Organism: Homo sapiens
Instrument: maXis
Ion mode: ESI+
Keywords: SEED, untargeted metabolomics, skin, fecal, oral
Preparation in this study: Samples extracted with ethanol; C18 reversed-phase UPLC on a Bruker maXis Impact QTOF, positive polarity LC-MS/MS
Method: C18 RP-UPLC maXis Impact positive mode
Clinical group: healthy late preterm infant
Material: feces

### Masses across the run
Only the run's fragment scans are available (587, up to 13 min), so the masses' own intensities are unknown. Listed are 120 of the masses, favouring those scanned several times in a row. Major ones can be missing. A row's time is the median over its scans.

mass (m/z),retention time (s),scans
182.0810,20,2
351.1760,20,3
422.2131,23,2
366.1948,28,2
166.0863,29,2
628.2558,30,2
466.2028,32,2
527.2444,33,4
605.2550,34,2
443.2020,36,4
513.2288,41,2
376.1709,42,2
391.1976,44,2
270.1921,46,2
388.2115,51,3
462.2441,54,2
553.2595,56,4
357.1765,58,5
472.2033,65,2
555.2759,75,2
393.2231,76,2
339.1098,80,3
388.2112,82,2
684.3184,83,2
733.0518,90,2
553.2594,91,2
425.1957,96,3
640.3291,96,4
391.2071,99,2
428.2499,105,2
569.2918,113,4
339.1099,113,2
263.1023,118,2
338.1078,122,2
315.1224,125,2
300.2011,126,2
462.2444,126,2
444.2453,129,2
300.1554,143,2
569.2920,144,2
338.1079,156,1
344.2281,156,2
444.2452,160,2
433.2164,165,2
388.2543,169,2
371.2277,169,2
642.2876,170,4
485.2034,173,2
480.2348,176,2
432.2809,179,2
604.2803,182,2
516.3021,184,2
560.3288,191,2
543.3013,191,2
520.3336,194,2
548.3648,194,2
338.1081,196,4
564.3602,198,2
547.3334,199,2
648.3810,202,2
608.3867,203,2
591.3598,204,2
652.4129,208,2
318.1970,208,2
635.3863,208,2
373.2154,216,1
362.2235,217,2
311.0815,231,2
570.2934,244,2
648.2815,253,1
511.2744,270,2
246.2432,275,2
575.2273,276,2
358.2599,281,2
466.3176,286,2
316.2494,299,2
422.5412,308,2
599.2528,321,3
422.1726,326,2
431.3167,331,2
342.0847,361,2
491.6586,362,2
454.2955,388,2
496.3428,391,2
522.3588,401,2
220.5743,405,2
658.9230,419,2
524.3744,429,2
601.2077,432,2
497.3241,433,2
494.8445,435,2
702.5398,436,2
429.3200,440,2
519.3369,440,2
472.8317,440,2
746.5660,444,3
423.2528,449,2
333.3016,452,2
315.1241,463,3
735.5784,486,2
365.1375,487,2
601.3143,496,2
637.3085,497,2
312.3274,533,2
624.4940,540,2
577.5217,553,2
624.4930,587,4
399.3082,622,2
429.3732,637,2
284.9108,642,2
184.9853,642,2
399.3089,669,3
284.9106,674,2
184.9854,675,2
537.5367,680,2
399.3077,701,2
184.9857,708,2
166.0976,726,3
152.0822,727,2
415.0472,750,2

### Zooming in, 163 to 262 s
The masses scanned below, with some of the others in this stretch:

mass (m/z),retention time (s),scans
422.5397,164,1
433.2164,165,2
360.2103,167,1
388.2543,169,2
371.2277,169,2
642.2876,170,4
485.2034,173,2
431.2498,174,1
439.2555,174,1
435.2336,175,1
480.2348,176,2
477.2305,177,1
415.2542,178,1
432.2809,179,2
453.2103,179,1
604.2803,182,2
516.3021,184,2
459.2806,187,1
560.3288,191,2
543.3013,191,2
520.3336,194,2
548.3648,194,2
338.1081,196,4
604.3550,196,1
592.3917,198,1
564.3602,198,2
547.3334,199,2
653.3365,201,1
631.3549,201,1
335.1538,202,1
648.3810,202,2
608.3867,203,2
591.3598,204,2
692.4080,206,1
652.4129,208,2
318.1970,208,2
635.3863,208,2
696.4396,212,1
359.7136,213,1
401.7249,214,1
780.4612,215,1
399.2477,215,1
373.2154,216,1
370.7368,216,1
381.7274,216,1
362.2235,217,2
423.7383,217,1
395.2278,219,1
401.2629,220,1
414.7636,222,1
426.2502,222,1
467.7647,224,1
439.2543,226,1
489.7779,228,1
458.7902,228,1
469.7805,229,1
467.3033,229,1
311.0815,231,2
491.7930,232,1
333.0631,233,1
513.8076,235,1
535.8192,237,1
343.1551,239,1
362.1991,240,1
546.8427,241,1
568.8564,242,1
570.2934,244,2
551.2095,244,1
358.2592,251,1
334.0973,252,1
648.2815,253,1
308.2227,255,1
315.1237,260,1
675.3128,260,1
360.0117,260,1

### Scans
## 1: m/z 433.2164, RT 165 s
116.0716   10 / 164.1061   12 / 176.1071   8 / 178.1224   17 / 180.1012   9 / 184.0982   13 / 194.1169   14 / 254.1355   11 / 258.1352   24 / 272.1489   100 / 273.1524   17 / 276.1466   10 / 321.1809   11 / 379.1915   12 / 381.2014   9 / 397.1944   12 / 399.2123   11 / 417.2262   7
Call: Precursor loses 2 H2O to 397.1944. By mass alone: 116.0716 C5H10NO2+. Formula candidates: C23H33N2O4S+ 0.20.

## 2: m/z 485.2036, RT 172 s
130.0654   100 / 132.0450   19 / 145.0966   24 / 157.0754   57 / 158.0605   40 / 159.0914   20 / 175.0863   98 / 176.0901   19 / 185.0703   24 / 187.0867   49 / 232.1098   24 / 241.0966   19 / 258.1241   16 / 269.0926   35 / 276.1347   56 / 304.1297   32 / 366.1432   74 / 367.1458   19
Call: Ion C24H29N4O7+, likely [M+H]+ of C24H28N4O7; structure open.
Peak assignments: 130.0654: C9H8N+ | 132.0450: C8H6NO+ | 145.0966: C6H13N2O2+ | 157.0754: C10H9N2+ | 158.0605: C10H8NO+ | 159.0914: C10H11N2+ | 175.0863: C10H11N2O+ | 185.0703: C11H9N2O+ | 187.0867: C11H11N2O+ | 232.1098: C12H14N3O2+ | 241.0966: C14H13N2O2+ | 258.1241: C14H16N3O2+ | 269.0926: C15H13N2O3+ | 276.1347: C14H18N3O3+ | 304.1297: C15H18N3O4+

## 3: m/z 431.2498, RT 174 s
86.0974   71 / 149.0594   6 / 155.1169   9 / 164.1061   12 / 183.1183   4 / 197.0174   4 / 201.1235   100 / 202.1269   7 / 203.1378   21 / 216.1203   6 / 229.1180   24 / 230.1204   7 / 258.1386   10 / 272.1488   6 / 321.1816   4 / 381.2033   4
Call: Ion C19H35N4O7+, likely [M+H]+ of C19H34N4O7; structure open. This scan alone may not settle the call.
Peak assignments: 86.0974: C5H12N+ | 149.0594: C9H9O2+ | 183.1183: C14H15+ | 201.1235: C9H17N2O3+ | 229.1180: C10H17N2O4+ | 321.1816: C17H25N2O4+

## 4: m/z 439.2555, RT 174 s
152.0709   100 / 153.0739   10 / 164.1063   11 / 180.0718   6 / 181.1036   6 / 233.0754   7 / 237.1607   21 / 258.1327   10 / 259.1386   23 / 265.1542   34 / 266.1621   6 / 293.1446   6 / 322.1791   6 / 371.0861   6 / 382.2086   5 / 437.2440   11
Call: Tentative composition C21H35N4O6+. Another ion of the same compound would help confirm this.
Peak assignments: 152.0709: C8H10NO2+ | 237.1607: C13H21N2O2+ | 265.1542: C14H21N2O3+ | 266.1621: C11H24NO6+ | 293.1446: C10H21N4O6+

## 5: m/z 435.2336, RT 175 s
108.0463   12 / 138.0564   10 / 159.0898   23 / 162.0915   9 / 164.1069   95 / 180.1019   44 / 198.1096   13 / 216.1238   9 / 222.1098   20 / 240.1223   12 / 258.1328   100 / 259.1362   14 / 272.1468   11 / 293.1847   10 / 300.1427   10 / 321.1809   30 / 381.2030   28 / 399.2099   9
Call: Ion C19H35N2O9+, likely [M+H]+ of C19H34N2O9; structure open.
Peak assignments: 138.0564: C7H8NO2+ | 162.0915: C10H12NO+ | 164.1069: C10H14NO+ | 180.1019: C10H14NO2+ | 216.1238: C10H18NO4+ | 240.1223: C12H18NO4+ | 258.1328: C12H20NO5+ | 321.1809: C17H25N2O4+ | 381.2030: C19H29N2O6+ (3 H2O lost)

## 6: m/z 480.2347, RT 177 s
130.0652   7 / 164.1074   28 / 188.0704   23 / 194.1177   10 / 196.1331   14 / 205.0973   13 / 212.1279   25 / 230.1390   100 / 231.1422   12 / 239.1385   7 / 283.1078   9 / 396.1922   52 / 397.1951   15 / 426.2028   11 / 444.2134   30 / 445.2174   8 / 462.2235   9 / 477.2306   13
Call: Ion C23H34N3O8+, likely [M+H]+ of C23H33N3O8; structure open. Likely class: Carboxylic acids and derivatives.
Peak assignments: 130.0652: C9H8N+ | 164.1074: C10H14NO+ | 188.0704: C11H10NO2+ | 194.1177: C11H16NO2+ | 196.1331: C11H18NO2+ | 205.0973: C11H13N2O2+ | 212.1279: C11H18NO3+ | 230.1390: C11H20NO4+ | 239.1385: C12H19N2O3+ | 396.1922: C22H26N3O4+ | 426.2028: C23H28N3O5+ (3 H2O lost) | 444.2134: C23H30N3O6+ (2 H2O lost) | 462.2235: C23H32N3O7+ (H2O lost)
Possible structures for C23H33N3O8 [M+H]+ (probability): CC(C)CC(NCC(=O)C(O)C(O)C(O)CO)C(=O)NC(Cc1c[nH]c2ccccc12)C(=O)O (in silico), p=0.15 | CCC(C)C(NCC(=O)C(O)C(O)C(O)CO)C(=O)NC(Cc1c[nH]c2ccccc12)C(=O)O (in silico), p=0.04 | none of these, p=0.81

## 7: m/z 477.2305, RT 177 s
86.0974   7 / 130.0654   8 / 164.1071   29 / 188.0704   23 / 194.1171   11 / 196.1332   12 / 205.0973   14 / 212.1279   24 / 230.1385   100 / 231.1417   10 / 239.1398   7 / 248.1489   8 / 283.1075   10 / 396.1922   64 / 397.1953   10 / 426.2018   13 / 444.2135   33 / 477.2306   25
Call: Tentative composition C20H38NaO11+. Another ion of the same compound would help confirm this. Much of the strong signal is not assigned to this ion.

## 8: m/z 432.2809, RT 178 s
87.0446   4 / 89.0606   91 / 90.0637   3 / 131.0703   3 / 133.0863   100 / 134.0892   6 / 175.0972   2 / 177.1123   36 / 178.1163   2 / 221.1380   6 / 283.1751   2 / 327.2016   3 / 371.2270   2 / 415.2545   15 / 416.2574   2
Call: [M+NH4]+ of C18H38O10, probably Nonaethylene glycol, OCCOCCOCCOCCOCCOCCOCCOCCOCCO. Likely class: Organooxygen compounds.
Peak assignments: 87.0446: C4H7O2+ | 89.0606: C4H9O2+ | 133.0863: C6H13O3+ | 177.1123: C8H17O4+ | 221.1380: C10H21O5+ | 415.2545: C18H39O10+ (NH3 lost)
Possible structures for C18H38O10 [M+NH4]+ (probability): Nonaethylene glycol, OCCOCCOCCOCCOCCOCCOCCOCCOCCO, p=0.88 | none of these, p=0.12

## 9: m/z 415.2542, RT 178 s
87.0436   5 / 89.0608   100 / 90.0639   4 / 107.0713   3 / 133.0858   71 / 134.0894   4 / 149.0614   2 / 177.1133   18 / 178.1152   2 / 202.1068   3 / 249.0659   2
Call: Elutes with scan 8, and the two masses fit one molecule, C18H38O10, as [M+NH4]+ there and [M+H]+ here. So this ion is probably C18H39O10+.
Peak assignments: 87.0436: C4H7O2+ | 89.0608: C4H9O2+ | 133.0858: C6H13O3+ | 177.1133: C8H17O4+

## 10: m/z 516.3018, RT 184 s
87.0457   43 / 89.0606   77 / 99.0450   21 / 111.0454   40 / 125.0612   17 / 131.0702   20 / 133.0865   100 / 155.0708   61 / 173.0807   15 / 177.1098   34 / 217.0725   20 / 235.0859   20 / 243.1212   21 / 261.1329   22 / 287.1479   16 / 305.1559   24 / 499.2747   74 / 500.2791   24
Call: Ion C22H46NO12+, likely [M+NH4]+ of C22H42O12; structure open.
Peak assignments: 89.0606: C4H9O2+ | 99.0450: C5H7O2+ | 111.0454: C6H7O2+ | 125.0612: C7H9O2+ | 131.0702: C6H11O3+ | 133.0865: C6H13O3+ | 155.0708: C8H11O3+ | 173.0807: C8H13O4+ | 217.0725: C9H13O6+ | 261.1329: C12H21O6+ | 499.2747: C22H43O12+ (NH3 lost)
Possible structures for C22H42O12 [M+NH4]+ (probability): OCCOCCOCCOCCOC1COC2C(OCCOCCOCCOCCO)COC12, p=0.35 | O=C(CCCCC(=O)OCCOCCOCCOCCO)OCCOCCOCCOCCO, p=0.16 | none of these, p=0.49

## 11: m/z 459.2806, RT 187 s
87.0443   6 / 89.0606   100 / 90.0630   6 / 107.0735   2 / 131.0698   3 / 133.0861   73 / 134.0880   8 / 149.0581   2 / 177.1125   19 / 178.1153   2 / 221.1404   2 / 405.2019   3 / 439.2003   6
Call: Composition C20H43O11+; not identified further. Likely class: Organooxygen compounds.
Peak assignments: 87.0443: C4H7O2+ | 89.0606: C4H9O2+ | 133.0861: C6H13O3+ | 177.1125: C8H17O4+

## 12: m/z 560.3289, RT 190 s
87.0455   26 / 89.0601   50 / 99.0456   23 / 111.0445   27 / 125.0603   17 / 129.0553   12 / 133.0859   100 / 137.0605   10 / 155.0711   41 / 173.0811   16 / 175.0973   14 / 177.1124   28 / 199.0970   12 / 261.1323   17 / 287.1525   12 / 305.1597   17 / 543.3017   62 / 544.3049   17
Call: Ion C24H50NO13+, likely [M+NH4]+ of C24H46O13; structure open.
Peak assignments: 87.0455: C4H7O2+ | 89.0601: C4H9O2+ | 99.0456: C5H7O2+ | 111.0445: C6H7O2+ | 125.0603: C7H9O2+ | 129.0553: C6H9O3+ | 133.0859: C6H13O3+ | 137.0605: C8H9O2+ | 155.0711: C8H11O3+ | 173.0811: C8H13O4+ | 175.0973: C8H15O4+ | 177.1124: C8H17O4+ | 199.0970: C10H15O4+ | 261.1323: C12H21O6+ | 305.1597: C14H25O7+ | 543.3017: C24H47O13+ (NH3 lost)

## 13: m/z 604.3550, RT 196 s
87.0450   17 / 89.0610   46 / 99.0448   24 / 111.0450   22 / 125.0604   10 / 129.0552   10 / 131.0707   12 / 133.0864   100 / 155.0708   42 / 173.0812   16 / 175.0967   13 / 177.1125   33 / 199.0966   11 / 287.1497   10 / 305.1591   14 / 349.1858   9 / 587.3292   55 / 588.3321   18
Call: Ion C26H54NO14+, likely [M+NH4]+ of C26H50O14; structure open.
Peak assignments: 87.0450: C4H7O2+ | 89.0610: C4H9O2+ | 99.0448: C5H7O2+ | 111.0450: C6H7O2+ | 125.0604: C7H9O2+ | 129.0552: C6H9O3+ | 131.0707: C6H11O3+ | 133.0864: C6H13O3+ | 155.0708: C8H11O3+ | 173.0812: C8H13O4+ | 175.0967: C8H15O4+ | 177.1125: C8H17O4+ | 199.0966: C10H15O4+ | 287.1497: C14H23O6+ | 305.1591: C14H25O7+ | 587.3292: C26H51O14+ (NH3 lost)

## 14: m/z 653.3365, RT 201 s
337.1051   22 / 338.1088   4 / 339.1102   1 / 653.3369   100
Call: Tentative composition C28H54NaO15+. Another ion of the same compound would help confirm this.

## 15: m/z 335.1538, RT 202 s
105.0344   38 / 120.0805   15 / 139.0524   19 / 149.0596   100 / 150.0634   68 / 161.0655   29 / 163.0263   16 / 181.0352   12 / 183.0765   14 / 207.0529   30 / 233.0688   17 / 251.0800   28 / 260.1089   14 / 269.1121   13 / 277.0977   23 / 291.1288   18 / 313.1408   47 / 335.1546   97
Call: Unknown.

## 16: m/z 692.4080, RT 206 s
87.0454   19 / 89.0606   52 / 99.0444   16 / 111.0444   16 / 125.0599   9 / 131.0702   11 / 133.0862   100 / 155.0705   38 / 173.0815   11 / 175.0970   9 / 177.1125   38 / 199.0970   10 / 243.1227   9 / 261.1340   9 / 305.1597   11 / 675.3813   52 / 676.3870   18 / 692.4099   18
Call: Ion C30H62NO16+, likely [M+NH4]+ of C30H58O16; structure open.
Peak assignments: 87.0454: C4H7O2+ | 89.0606: C4H9O2+ | 99.0444: C5H7O2+ | 111.0444: C6H7O2+ | 125.0599: C7H9O2+ | 131.0702: C6H11O3+ | 133.0862: C6H13O3+ | 155.0705: C8H11O3+ | 173.0815: C8H13O4+ | 175.0970: C8H15O4+ | 177.1125: C8H17O4+ | 199.0970: C10H15O4+ | 243.1227: C12H19O5+ | 261.1340: C12H21O6+ | 305.1597: C14H25O7+ | 675.3813: C30H59O16+ (NH3 lost) | 692.4099: C30H62NO16+ (precursor)
Possible structures for C30H58O16 [M+NH4]+ (probability): OCCOCCOCCOCCOCCOCCOC1COC2C(OCCOCCOCCOCCOCCOCCO)COC12 (in silico), p=0.08 | O=C(O)CCCCC(=O)OCCOCCOCCOCCOCCOCCOCCOCCOCCOCCOCCOCCO, p=0.04 | O=C(CCCCC(=O)OCCOCCOCCOCCOCCOCCO)OCCOCCOCCOCCOCCOCCO (in silico), p=0.03 | none of these, p=0.85

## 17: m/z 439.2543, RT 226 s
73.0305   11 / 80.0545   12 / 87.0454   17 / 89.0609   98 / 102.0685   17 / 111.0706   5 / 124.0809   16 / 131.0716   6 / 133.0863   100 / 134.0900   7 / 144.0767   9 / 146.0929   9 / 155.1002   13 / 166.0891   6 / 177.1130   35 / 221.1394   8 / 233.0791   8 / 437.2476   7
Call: By mass alone: 89.0609 C4H9O2+, 87.0454 C4H7O2+. Possible markers: 89.0609 (polyethylene glycol unit).

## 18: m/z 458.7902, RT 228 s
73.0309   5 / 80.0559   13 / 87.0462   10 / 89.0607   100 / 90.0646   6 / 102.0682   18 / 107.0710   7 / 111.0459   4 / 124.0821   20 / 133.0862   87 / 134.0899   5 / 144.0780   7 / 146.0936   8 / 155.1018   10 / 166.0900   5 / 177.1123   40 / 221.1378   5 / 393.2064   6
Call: By mass alone: 107.0710 C4H11O3+, 89.0607 C4H9O2+. Possible markers: 89.0607 (polyethylene glycol unit).

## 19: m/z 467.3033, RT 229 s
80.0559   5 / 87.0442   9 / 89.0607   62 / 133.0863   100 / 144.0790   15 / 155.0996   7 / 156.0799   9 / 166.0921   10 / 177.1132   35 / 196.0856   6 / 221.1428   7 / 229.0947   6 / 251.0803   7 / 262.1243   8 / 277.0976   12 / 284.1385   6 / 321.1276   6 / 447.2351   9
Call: By mass alone: 89.0607 C4H9O2+, 87.0442 C4H7O2+. Possible markers: 89.0607 (polyethylene glycol unit).

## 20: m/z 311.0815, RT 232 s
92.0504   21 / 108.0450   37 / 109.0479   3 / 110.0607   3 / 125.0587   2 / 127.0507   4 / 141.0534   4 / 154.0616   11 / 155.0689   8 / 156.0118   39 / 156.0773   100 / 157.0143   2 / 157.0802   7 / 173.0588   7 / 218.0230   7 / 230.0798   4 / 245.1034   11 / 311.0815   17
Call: [M+H]+ of C12H14N4O4S, probably Sulfadimethoxine, COc1cc(NS(=O)(=O)c2ccc(N)cc2)nc(OC)n1. Likely class: Benzene and substituted derivatives.
Peak assignments: 92.0504: C6H6N+ | 108.0450: C6H6NO+ | 154.0616: C6H8N3O2+ | 156.0118: C6H6NO2S+ | 156.0773: C6H10N3O2+ | 218.0230: C6H8N3O4S+ (C6H7N lost) | 245.1034: C12H13N4O2+ (H2O2S lost) | 311.0815: C12H15N4O4S+ (precursor)
Possible structures for C12H14N4O4S [M+H]+ (probability): Sulfadimethoxine, COc1cc(NS(=O)(=O)c2ccc(N)cc2)nc(OC)n1, p=0.79 | sulphamoprine, COc1cc(OC)nc(NS(=O)(=O)c2ccc(N)cc2)n1, p=0.09 | Sulfadoxine, COc1ncnc(NS(=O)(=O)c2ccc(N)cc2)c1OC, p=0.05 | none of these, p=0.07

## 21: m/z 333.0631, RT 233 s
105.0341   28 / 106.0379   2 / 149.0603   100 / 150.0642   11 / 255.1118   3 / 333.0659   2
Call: Comes out with scan 20, and the two masses fit one molecule, C12H14N4O4S, as [M+H]+ there and [M+Na]+ here. [M+Na]+ of C12H14N4O4S, probably Sulfadimethoxine, COc1cc(NS(=O)(=O)c2ccc(N)cc2)nc(OC)n1. Likely class: Benzene and substituted derivatives. Another ion of the same compound would help confirm this.
Peak assignments: 105.0341: C7H5O+ | 149.0603: C9H9O2+ | 333.0659: C12H14N4NaO4S+ (precursor)

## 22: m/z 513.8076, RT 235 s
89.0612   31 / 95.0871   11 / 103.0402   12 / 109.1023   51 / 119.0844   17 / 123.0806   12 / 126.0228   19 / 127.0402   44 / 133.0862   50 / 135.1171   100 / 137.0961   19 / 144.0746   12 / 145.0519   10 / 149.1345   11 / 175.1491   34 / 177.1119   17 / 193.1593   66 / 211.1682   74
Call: By mass alone: 135.1171 C10H15+, 109.1023 C8H13+, 95.0871 C7H11+, 89.0612 C4H9O2+. Possible markers: 89.0612 (polyethylene glycol unit).

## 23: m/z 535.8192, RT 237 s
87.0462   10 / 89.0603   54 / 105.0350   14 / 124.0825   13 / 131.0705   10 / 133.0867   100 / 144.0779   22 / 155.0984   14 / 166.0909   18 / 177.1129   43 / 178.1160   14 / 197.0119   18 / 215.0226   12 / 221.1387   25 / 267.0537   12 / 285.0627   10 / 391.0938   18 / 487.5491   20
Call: By mass alone: 89.0603 C4H9O2+. Possible markers: 89.0603 (polyethylene glycol unit).

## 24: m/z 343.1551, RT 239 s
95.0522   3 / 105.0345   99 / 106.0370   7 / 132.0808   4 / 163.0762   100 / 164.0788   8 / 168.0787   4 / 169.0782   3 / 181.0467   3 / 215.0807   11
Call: Tentatively Di(propylene glycol) dibenzoate, CC(COCC(C)OC(=O)c1ccccc1)OC(=O)c1ccccc1 (C20H22O5, [M+H]+). Likely class: Benzene and substituted derivatives.
Peak assignments: 105.0345: C7H5O+ | 163.0762: C10H11O2+
Possible structures for C20H22O5 [M+H]+ (probability): Di(propylene glycol) dibenzoate, CC(COCC(C)OC(=O)c1ccccc1)OC(=O)c1ccccc1, p=0.60 | 2-(2-benzoyloxypropoxy)propyl benzoate, CC(COC(=O)c1ccccc1)OCC(C)OC(=O)c1ccccc1, p=0.11 | 3-(3-benzoyloxypropoxy)propyl benzoate, O=C(OCCCOCCCOC(=O)c1ccccc1)c1ccccc1, p=0.10 | 2-(1-benzoyloxypropan-2-yloxy)propyl benzoate, CC(COC(=O)c1ccccc1)OC(C)COC(=O)c1ccccc1, p=0.09 | none of these, p=0.10

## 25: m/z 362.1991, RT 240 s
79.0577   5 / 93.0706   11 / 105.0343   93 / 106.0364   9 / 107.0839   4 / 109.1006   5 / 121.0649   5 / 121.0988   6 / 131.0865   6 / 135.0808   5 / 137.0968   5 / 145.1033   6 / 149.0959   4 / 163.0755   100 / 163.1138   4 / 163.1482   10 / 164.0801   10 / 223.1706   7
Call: By mass alone: 131.0865 C10H11+, 93.0706 C7H9+.

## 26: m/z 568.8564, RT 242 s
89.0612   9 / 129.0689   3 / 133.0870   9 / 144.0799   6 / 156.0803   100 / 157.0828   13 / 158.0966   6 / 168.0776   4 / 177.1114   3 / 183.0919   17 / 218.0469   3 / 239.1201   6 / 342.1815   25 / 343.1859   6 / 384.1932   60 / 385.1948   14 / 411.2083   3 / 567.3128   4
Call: By mass alone: 158.0966 C11H12N+, 89.0612 C4H9O2+.

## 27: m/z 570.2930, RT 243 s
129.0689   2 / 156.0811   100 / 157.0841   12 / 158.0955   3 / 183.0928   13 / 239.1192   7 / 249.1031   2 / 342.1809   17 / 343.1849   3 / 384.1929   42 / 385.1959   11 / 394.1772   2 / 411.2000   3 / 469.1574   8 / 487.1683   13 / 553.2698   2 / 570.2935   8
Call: Tentative composition C29H40N5O7+. Likely class: Carboxylic acids and derivatives.
Peak assignments: 156.0811: C11H10N+ | 183.0928: C12H11N2+ | 239.1192: C15H15N2O+ | 384.1929: C21H26N3O4+ | 570.2935: C29H40N5O7+ (precursor)

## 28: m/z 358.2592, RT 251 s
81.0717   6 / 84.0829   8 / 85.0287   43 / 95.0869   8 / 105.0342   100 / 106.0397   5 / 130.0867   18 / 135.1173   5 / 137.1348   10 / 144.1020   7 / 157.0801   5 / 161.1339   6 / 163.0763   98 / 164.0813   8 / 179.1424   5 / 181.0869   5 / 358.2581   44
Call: Lipid: CAR 12:1;O (C19H35NO5, [M+H]+).
Peak assignments: 85.0287: C4H5O2+ | 95.0869: C7H11+ | 105.0342: C7H5O+ | 130.0867: C6H12NO2+ | 135.1173: C10H15+ | 144.1020: C7H14NO2+ | 161.1339: C12H17+ | 163.0763: C10H11O2+ | 179.1424: C12H19O+ | 181.0869: C10H13O3+ | 358.2581: C19H36NO5+ (precursor)

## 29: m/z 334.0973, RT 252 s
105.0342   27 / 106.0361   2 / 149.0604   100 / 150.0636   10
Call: No annotation.

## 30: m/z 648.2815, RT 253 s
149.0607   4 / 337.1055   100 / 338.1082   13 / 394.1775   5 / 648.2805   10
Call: Formula candidates: C36H42NO10+ 0.19.

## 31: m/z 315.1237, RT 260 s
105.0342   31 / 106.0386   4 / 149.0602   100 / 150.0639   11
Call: Tentatively Diethylene glycol dibenzoate, O=C(OCCOCCOC(=O)c1ccccc1)c1ccccc1 (C18H18O5, [M+H]+).
Peak assignments: 105.0342: C7H5O+ | 149.0602: C9H9O2+
Possible structures for C18H18O5 [M+H]+ (probability): Diethylene glycol dibenzoate, O=C(OCCOCCOC(=O)c1ccccc1)c1ccccc1, p=0.56 | none of these, p=0.44

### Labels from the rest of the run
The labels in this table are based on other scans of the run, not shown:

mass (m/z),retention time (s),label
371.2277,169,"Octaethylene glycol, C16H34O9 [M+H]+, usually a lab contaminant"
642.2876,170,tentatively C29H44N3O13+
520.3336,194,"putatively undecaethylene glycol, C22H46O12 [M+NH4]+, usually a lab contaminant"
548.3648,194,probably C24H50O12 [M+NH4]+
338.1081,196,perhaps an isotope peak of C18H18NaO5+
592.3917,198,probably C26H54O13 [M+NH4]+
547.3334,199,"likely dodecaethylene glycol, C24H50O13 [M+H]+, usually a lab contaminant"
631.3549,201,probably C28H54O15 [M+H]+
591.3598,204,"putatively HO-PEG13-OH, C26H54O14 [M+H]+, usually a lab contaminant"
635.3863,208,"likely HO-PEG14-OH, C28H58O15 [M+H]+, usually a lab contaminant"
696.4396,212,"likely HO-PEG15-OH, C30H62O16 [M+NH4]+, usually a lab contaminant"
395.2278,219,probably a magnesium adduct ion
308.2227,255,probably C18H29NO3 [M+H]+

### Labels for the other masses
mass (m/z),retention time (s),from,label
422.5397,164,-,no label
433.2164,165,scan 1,no label
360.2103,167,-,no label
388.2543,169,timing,"probably [M+NH4]+ of the molecule that gives 371.2277 (Octaethylene glycol), usually a lab contaminant"
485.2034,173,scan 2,probably C24H28N4O7 [M+H]+
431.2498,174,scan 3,probably C19H34N4O7 [M+H]+
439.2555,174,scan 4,tentatively C21H35N4O6+
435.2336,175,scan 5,probably C19H34N2O9 [M+H]+
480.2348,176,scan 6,probably C23H33N3O8 [M+H]+
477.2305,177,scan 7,tentatively C20H38NaO11+ (the spectrum may be mixed)
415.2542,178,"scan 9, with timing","probably [M+H]+ of the molecule that gives 432.2809 (likely Nonaethylene glycol), usually a lab contaminant"
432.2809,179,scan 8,"likely Nonaethylene glycol, C18H38O10 [M+NH4]+, usually a lab contaminant"
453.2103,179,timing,"probably [M+K]+ of the molecule that gives 432.2809 (likely Nonaethylene glycol), usually a lab contaminant"
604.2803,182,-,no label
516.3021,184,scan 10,"probably C22H42O12 [M+NH4]+, in a PEG-type series, so probably a contaminant"
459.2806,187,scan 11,"C20H43O11+, in a PEG-type series, so probably a contaminant"
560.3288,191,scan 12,"probably C24H46O13 [M+NH4]+, in a PEG-type series, so probably a contaminant"
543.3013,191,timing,"probably [M+H]+ of the molecule that gives 560.3288 (C24H46O13), in a PEG-type series, so probably a contaminant"
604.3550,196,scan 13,"probably C26H50O14 [M+NH4]+, in a PEG-type series, so probably a contaminant"
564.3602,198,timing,"probably [M+NH4]+ of the molecule that gives 547.3334 (likely dodecaethylene glycol), usually a lab contaminant"
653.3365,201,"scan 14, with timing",probably [M+Na]+ of the molecule that gives 631.3549 (C28H54O15)
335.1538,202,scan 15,no label
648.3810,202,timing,probably [M+NH4]+ of the molecule that gives 631.3549 (C28H54O15)
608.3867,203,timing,"probably [M+NH4]+ of the molecule that gives 591.3598 (putatively HO-PEG13-OH), usually a lab contaminant"
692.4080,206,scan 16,"probably C30H58O16 [M+NH4]+, in a PEG-type series, so probably a contaminant"
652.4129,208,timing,"probably [M+NH4]+ of the molecule that gives 635.3863 (likely HO-PEG14-OH), usually a lab contaminant"
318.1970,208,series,"likely a PEG-type polymer or detergent, in a series 44.026 Da apart in neutral mass"
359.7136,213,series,"likely a PEG-type polymer or detergent, in a series 44.026 Da apart in neutral mass"
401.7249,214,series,"likely a PEG-type polymer or detergent, in a series 44.026 Da apart in neutral mass"
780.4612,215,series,"likely a PEG-type polymer or detergent, in a series 44.026 Da apart in neutral mass"
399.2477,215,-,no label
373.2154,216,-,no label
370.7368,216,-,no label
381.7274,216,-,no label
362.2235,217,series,"likely a PEG-type polymer or detergent, in a series 44.026 Da apart in neutral mass"
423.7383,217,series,"likely a PEG-type polymer or detergent, in a series 44.026 Da apart in neutral mass"
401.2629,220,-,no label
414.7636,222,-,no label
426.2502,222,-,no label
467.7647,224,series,"likely a PEG-type polymer or detergent, in a series 44.026 Da apart in neutral mass"
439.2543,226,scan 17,no label
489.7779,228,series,"likely a PEG-type polymer or detergent, in a series 44.026 Da apart in neutral mass"
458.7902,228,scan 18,no label
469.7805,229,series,"likely a PEG-type polymer or detergent, in a series 44.026 Da apart in neutral mass"
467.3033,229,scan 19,no label
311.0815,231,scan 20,"likely Sulfadimethoxine, C12H14N4O4S [M+H]+, often an added standard"
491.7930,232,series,"likely a PEG-type polymer or detergent, in a series 44.026 Da apart in neutral mass"
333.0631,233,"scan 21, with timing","probably [M+Na]+ of the molecule that gives 311.0815 (likely Sulfadimethoxine), often an added standard"
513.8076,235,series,"likely a PEG-type polymer or detergent, in a series 44.026 Da apart in neutral mass"
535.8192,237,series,"likely a PEG-type polymer or detergent, in a series 44.026 Da apart in neutral mass"
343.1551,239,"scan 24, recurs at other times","tentatively Di(propylene glycol) dibenzoate, C20H22O5 [M+H]+, usually a lab contaminant (perhaps background, or a peak's tail)"
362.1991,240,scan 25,no label
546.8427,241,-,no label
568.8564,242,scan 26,no label
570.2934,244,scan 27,tentatively C29H40N5O7+
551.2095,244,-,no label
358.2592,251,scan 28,"CAR 12:1;O, C19H35NO5 [M+H]+"
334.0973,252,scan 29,no label
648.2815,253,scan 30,no label
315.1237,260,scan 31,"tentatively Diethylene glycol dibenzoate, C18H18O5 [M+H]+, usually a lab contaminant"
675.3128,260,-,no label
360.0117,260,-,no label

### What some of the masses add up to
- At 169 s, 2 masses probably come from one molecule, Octaethylene glycol (C16H34O9), usually a lab contaminant: 371.2277 [M+H]+ and 388.2543 [M+NH4]+.
- At 179 s, 3 masses probably come from one molecule, likely Nonaethylene glycol (C18H38O10), usually a lab contaminant: 432.2809 [M+NH4]+, 415.2542 [M+H]+ and 453.2103 [M+K]+.
- At 191 s, 2 masses probably come from one molecule, C24H46O13, in a PEG-type series, so probably a contaminant: 560.3288 [M+NH4]+ and 543.3013 [M+H]+.
- At 199 s, 2 masses probably come from one molecule, likely dodecaethylene glycol (C24H50O13), usually a lab contaminant: 547.3334 [M+H]+ and 564.3602 [M+NH4]+.
- At 201 s, 3 masses probably come from one molecule, C28H54O15: 631.3549 [M+H]+, 653.3365 [M+Na]+ and 648.3810 [M+NH4]+.
- At 204 s, 2 masses probably come from one molecule, putatively HO-PEG13-OH (C26H54O14), usually a lab contaminant: 591.3598 [M+H]+ and 608.3867 [M+NH4]+.
- At 208 s, 2 masses probably come from one molecule, likely HO-PEG14-OH (C28H58O15), usually a lab contaminant: 635.3863 [M+H]+ and 652.4129 [M+NH4]+.
- At 231 s, 2 masses probably come from one molecule, likely Sulfadimethoxine (C12H14N4O4S), often an added standard: 311.0815 [M+H]+ and 333.0631 [M+Na]+.